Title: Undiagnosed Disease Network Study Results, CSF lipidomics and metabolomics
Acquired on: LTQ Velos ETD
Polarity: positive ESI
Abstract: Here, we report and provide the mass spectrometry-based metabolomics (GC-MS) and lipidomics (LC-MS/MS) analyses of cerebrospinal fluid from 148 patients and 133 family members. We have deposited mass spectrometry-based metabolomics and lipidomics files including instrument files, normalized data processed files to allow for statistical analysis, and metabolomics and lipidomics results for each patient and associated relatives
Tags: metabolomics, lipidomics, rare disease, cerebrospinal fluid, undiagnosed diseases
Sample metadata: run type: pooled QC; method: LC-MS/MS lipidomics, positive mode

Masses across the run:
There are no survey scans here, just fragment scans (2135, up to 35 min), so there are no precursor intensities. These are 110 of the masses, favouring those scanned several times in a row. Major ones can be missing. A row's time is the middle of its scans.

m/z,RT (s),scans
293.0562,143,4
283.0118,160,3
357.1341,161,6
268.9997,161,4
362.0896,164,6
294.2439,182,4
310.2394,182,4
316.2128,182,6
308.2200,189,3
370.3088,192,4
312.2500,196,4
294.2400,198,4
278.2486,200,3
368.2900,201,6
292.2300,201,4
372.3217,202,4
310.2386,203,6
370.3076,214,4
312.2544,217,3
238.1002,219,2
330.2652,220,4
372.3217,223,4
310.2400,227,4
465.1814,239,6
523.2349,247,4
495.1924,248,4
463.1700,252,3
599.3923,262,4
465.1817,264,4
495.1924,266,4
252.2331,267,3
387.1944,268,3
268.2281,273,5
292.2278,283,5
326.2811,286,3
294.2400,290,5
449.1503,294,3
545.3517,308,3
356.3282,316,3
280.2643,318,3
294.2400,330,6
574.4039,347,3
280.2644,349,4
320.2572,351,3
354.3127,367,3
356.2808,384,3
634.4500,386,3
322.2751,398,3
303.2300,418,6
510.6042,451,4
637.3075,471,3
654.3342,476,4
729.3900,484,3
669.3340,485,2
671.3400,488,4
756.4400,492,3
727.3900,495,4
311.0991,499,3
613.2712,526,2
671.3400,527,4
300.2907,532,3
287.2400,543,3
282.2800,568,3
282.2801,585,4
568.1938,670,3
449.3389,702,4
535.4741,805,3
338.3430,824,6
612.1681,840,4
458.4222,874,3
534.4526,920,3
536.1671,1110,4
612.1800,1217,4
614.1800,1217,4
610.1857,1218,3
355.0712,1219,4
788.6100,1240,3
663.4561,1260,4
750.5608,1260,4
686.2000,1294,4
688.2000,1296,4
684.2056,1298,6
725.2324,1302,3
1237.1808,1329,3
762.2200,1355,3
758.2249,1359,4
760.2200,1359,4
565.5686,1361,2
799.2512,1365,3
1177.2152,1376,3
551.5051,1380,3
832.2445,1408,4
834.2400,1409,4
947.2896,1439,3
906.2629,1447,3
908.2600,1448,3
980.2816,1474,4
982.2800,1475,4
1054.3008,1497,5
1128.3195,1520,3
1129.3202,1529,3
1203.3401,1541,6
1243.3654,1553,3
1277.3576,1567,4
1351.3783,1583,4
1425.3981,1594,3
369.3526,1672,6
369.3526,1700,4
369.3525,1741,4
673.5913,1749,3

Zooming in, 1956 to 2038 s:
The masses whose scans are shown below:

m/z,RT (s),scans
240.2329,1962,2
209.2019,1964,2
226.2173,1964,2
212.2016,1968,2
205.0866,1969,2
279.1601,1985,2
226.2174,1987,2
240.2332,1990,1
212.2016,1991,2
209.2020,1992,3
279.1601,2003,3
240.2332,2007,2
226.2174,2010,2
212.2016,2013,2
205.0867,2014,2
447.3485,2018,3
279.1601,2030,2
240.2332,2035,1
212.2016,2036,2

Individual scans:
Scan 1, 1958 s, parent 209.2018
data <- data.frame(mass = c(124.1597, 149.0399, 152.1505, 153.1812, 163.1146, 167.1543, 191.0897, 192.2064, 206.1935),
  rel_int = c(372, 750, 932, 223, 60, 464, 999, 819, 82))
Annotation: Reads as siloxane background ion. This scan alone may not settle the call.

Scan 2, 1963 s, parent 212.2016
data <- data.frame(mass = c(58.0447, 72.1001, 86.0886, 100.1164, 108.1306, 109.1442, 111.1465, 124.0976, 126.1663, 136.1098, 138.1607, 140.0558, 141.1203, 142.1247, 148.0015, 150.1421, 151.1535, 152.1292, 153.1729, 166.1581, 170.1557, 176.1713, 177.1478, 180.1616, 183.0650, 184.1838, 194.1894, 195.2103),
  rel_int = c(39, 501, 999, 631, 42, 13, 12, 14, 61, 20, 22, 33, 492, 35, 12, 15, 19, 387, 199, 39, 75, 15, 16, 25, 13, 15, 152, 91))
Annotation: Ion formula probably C13H26NO+. Much of the strong signal is not assigned to this ion.

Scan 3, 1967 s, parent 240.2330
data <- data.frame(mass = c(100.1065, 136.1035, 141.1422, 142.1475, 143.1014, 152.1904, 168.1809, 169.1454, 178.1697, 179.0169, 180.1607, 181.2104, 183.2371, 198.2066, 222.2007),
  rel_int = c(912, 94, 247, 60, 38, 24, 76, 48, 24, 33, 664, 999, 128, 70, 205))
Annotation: Ion formula probably C15H30NO+. This scan alone may not settle the call.

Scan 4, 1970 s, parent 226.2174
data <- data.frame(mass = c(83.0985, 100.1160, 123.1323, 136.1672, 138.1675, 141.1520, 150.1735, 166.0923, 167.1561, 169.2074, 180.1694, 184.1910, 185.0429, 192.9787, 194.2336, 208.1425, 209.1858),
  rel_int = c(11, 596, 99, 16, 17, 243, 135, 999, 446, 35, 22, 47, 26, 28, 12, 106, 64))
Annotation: Ion formula probably C14H28NO+. This scan alone may not settle the call.

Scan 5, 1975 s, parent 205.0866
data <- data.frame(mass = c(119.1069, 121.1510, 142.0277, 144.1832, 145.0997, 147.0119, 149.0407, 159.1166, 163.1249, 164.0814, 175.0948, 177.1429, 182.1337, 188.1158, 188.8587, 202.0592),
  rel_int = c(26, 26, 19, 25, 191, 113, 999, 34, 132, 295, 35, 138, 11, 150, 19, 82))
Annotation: Ion formula probably C12H13O3+. This scan alone may not settle the call. Much of the strong signal is not assigned to this ion.

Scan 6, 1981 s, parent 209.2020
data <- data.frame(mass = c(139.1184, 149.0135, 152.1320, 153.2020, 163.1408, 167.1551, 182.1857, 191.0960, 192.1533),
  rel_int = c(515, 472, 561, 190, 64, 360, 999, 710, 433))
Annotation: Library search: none. Formula: undetermined. Losses from the precursor: C3H6 to 167.1551. Low-mass fragments fit 167.1551 C10H19N2+.

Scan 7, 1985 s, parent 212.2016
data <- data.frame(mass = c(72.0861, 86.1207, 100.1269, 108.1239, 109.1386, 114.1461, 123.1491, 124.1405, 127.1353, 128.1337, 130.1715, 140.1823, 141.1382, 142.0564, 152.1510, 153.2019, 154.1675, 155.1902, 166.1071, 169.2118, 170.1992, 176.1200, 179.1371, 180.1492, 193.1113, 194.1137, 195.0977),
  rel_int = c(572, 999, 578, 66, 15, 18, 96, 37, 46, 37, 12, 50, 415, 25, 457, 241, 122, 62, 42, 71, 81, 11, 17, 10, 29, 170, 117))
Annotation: Ion formula probably C13H26NO+. This scan alone may not settle the call. Much of the strong signal is not assigned to this ion.

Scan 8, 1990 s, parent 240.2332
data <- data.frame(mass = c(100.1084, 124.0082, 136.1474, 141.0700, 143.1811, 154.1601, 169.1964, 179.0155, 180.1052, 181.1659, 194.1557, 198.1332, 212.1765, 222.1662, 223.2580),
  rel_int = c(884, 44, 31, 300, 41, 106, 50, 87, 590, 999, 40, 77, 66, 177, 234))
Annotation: Ion formula probably C15H30NO+. This scan alone may not settle the call.

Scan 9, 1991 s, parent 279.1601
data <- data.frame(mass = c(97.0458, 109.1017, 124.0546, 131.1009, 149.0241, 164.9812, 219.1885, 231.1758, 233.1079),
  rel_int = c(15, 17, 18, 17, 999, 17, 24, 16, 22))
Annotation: C16H23O4+; most likely C16H22O4 as [M+H]+. No structure assigned.
Assigned peaks:
149.0241 = C8H5O3+

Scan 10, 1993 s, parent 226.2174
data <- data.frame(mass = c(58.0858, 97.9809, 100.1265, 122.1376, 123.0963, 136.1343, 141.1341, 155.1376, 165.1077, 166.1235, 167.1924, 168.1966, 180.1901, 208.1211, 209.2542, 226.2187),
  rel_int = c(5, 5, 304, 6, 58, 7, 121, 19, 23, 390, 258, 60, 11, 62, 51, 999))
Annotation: Ion formula probably C14H28NO+. This scan alone may not settle the call.

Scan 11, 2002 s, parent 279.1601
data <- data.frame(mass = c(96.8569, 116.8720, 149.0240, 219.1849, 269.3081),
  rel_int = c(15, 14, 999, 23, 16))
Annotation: C16H23O4+; most likely C16H22O4 as [M+H]+. No structure assigned.
Assigned peaks:
149.0240 = C8H5O3+

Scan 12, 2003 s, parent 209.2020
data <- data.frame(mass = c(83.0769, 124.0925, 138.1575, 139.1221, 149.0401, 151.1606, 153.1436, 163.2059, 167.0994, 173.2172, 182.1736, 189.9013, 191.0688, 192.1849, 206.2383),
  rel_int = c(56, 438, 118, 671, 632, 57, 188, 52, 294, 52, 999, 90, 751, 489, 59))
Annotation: Ion formula probably C13H25N2+. This scan alone may not settle the call.

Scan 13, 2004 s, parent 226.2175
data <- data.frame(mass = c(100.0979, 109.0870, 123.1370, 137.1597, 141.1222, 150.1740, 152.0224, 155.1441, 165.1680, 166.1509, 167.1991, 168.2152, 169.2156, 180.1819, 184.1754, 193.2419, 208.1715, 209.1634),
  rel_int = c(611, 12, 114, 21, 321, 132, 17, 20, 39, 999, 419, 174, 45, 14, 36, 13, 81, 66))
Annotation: Ion formula probably C14H28NO+. This scan alone may not settle the call.

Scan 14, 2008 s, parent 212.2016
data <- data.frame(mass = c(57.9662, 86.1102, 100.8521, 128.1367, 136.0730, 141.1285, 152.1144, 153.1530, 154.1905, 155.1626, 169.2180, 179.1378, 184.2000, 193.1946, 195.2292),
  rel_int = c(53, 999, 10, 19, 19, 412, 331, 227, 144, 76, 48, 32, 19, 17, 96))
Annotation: Ion formula probably C13H26NO+. This scan alone may not settle the call.
Assigned peaks:
141.1285 = C9H17O+ loss of C4H9N

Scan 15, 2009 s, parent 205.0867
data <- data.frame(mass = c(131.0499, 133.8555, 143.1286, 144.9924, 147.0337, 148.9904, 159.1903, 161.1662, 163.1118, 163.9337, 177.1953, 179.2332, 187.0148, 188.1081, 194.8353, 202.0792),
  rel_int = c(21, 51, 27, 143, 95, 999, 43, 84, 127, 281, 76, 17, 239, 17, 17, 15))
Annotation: Ion formula probably C12H13O3+. This scan alone may not settle the call. Much of the strong signal is not assigned to this ion.

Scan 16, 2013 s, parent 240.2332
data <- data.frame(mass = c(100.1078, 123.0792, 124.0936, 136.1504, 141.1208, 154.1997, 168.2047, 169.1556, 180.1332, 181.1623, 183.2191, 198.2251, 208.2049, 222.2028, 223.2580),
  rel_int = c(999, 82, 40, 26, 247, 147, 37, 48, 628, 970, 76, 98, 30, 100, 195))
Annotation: Ion formula probably C15H30NO+. This scan alone may not settle the call.

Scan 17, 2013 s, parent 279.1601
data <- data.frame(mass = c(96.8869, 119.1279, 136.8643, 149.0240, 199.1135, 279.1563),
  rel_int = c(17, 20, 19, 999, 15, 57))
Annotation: C16H23O4+; most likely C16H22O4 as [M+H]+. No structure assigned.
Assigned peaks:
149.0240 = C8H5O3+
279.1563 = C16H23O4+ (precursor)

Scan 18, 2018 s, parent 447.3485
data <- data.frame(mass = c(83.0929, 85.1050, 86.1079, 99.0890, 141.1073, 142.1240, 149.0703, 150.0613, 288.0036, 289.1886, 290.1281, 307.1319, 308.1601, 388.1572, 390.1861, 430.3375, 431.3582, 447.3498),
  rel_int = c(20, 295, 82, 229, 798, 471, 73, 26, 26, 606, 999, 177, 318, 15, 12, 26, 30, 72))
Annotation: Ion formula probably C28H47O4+. This scan alone may not settle the call. Much of the strong signal is not assigned to this ion.

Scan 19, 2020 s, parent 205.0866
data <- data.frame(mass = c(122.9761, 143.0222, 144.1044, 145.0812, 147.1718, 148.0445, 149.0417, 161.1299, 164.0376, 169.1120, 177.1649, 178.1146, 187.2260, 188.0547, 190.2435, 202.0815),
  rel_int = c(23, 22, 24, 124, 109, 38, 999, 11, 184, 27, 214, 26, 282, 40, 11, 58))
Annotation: Ion formula probably C12H13O3+. This scan alone may not settle the call. Much of the strong signal is not assigned to this ion.

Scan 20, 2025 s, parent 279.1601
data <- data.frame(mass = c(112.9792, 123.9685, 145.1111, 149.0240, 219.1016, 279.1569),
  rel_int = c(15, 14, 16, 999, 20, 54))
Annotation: C16H23O4+; most likely C16H22O4 as [M+H]+. No structure assigned.
Assigned peaks:
149.0240 = C8H5O3+
279.1569 = C16H23O4+ (precursor)

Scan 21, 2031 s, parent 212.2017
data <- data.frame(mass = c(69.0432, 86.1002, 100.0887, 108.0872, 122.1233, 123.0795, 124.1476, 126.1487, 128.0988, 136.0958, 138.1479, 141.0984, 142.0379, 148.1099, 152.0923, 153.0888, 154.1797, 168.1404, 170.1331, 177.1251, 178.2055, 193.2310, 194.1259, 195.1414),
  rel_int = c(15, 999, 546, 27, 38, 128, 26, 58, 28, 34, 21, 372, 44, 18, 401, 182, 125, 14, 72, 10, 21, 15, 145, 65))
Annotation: Ion formula probably C13H26NO+. This scan alone may not settle the call.

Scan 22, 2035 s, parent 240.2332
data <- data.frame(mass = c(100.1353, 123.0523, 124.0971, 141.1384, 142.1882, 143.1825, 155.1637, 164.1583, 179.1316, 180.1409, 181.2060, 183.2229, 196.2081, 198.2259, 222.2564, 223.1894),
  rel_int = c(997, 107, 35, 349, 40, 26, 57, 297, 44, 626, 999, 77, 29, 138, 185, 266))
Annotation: Ion formula probably C15H30NO+. This scan alone may not settle the call.

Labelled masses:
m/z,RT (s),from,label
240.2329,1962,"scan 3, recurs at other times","tentatively C15H30NO+ (perhaps background, or a peak's tail)"
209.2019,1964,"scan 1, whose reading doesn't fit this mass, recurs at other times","not assigned (perhaps background, or a peak's tail)"
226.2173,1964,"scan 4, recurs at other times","tentatively C14H28NO+ (perhaps background, or a peak's tail)"
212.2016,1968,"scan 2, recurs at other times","tentatively C13H26NO+ (the spectrum may be mixed) (perhaps background, or a peak's tail)"
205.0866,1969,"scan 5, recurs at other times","tentatively C12H13O3+ (the spectrum may be mixed) (perhaps background, or a peak's tail)"
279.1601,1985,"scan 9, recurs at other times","probably C16H22O4 [M+H]+ (perhaps background, or a peak's tail)"
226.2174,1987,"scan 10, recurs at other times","tentatively C14H28NO+ (perhaps background, or a peak's tail)"
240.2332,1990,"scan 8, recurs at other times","tentatively C15H30NO+ (perhaps background, or a peak's tail)"
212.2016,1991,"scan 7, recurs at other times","tentatively C13H26NO+ (the spectrum may be mixed) (perhaps background, or a peak's tail)"
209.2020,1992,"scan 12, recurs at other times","tentatively C13H25N2+ (perhaps background, or a peak's tail)"
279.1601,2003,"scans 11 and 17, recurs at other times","probably C16H22O4 [M+H]+ (perhaps background, or a peak's tail)"
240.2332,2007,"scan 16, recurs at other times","tentatively C15H30NO+ (perhaps background, or a peak's tail)"
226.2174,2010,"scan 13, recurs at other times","tentatively C14H28NO+ (perhaps background, or a peak's tail)"
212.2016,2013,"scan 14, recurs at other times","tentatively C13H26NO+ (perhaps background, or a peak's tail)"
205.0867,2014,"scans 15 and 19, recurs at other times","tentatively C12H13O3+ (the spectrum may be mixed) (perhaps background, or a peak's tail)"
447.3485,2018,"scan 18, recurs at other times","tentatively C28H47O4+ (the spectrum may be mixed) (perhaps background, or a peak's tail)"
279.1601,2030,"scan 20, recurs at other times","probably C16H22O4 [M+H]+ (perhaps background, or a peak's tail)"
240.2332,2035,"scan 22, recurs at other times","tentatively C15H30NO+ (perhaps background, or a peak's tail)"
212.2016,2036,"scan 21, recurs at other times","tentatively C13H26NO+ (perhaps background, or a peak's tail)"